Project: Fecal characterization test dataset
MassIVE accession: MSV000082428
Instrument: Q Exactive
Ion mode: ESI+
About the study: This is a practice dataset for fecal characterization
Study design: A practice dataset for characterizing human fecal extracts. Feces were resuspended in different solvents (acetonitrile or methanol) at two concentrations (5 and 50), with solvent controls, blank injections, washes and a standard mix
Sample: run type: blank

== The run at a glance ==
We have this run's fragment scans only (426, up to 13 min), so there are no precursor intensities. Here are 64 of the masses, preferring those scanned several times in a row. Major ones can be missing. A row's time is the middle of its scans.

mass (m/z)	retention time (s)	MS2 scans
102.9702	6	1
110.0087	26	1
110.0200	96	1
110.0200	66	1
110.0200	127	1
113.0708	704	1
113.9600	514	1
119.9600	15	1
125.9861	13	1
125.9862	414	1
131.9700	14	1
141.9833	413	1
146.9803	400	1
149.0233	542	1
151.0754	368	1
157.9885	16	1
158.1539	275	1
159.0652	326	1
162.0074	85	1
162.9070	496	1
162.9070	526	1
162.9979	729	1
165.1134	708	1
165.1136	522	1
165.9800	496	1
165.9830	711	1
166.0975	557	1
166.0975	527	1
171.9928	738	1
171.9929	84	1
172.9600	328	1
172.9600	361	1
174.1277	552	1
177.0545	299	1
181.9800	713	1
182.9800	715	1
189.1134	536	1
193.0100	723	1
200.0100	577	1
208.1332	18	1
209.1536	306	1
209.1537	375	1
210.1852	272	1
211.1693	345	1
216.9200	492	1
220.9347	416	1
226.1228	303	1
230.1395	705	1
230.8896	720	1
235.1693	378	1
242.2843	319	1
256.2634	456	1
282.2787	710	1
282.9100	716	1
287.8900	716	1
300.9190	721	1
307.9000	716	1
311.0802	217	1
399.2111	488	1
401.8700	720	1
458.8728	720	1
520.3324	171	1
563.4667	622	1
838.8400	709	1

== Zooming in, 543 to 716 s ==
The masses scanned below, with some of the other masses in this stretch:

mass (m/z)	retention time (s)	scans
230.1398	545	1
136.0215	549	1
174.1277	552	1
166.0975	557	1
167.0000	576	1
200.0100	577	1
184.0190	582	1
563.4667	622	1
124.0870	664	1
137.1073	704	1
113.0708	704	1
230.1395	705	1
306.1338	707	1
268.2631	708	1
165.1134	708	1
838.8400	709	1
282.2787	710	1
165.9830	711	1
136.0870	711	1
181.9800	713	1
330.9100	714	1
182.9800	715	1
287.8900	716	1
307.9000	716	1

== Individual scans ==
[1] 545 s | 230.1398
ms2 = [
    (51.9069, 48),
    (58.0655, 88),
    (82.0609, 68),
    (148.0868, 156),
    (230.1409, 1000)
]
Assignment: Ion C12H16N5+, likely [M+H]+ of C12H15N5; structure open.

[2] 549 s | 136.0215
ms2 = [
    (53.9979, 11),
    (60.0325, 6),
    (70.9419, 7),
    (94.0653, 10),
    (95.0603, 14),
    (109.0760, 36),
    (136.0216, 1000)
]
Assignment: Unassigned.

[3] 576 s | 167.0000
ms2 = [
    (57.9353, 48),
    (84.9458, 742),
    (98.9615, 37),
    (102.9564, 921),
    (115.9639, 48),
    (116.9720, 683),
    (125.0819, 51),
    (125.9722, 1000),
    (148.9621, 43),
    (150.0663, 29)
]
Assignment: Likely inorganic or metal-containing ion.

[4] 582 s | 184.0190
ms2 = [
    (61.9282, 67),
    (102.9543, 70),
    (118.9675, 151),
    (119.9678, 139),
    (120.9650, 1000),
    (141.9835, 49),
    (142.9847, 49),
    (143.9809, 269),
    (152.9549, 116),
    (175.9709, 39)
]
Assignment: Likely inorganic or metal-containing ion.

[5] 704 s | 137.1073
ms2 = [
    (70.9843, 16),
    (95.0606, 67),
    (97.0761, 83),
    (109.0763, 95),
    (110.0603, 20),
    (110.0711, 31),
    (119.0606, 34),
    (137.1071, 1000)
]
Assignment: Mass differences fit C2H4 to 109.0763, C3H6 to 95.0606. Best ion formula, uncertain: C8H13N2+.

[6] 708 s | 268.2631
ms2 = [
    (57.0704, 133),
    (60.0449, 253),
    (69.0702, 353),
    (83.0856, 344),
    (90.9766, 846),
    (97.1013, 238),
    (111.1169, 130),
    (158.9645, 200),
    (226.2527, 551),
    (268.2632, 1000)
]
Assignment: Mass differences fit C2H2O to 226.2527. Best ion formula, uncertain: C17H34NO+.
Ranked candidates for C17H33NO [M+H]+: N-[(E)-pentadec-2-enyl]acetamide, CCCCCCCCCCCCC=CCNC(C)=O, p=37%; not listed, p=63%

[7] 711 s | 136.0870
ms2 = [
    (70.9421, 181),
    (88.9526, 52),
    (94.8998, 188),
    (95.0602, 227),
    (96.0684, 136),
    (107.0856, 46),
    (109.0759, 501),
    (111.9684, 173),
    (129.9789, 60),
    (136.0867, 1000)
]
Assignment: Mass differences fit HCN to 109.0759. Best ion formula, uncertain: C7H10N3+. A better scan would help confirm this.

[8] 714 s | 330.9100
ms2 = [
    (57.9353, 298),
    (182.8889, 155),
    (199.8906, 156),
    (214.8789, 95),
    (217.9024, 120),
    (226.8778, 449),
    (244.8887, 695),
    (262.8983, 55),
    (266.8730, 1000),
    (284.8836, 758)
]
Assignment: Likely inorganic or metal-containing ion.

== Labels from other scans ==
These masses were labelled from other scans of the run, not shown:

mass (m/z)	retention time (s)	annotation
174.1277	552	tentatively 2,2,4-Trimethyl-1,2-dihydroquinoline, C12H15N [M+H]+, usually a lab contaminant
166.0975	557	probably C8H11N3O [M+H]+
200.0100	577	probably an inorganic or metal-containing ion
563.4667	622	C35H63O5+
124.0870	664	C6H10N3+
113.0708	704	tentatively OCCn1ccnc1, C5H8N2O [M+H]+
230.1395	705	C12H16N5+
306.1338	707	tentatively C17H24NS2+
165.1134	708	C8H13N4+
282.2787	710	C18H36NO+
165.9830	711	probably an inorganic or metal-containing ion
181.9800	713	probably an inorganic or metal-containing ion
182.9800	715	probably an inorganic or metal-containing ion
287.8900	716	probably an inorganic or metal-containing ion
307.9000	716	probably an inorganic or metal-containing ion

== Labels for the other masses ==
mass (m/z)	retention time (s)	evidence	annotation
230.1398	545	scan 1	probably C12H15N5 [M+H]+
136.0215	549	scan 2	unlabelled
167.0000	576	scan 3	probably an inorganic or metal-containing ion
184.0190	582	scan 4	probably an inorganic or metal-containing ion
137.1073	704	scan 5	tentatively C8H13N2+
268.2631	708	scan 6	tentatively C17H34NO+
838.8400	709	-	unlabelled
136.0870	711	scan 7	tentatively C7H10N3+
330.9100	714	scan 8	probably an inorganic or metal-containing ion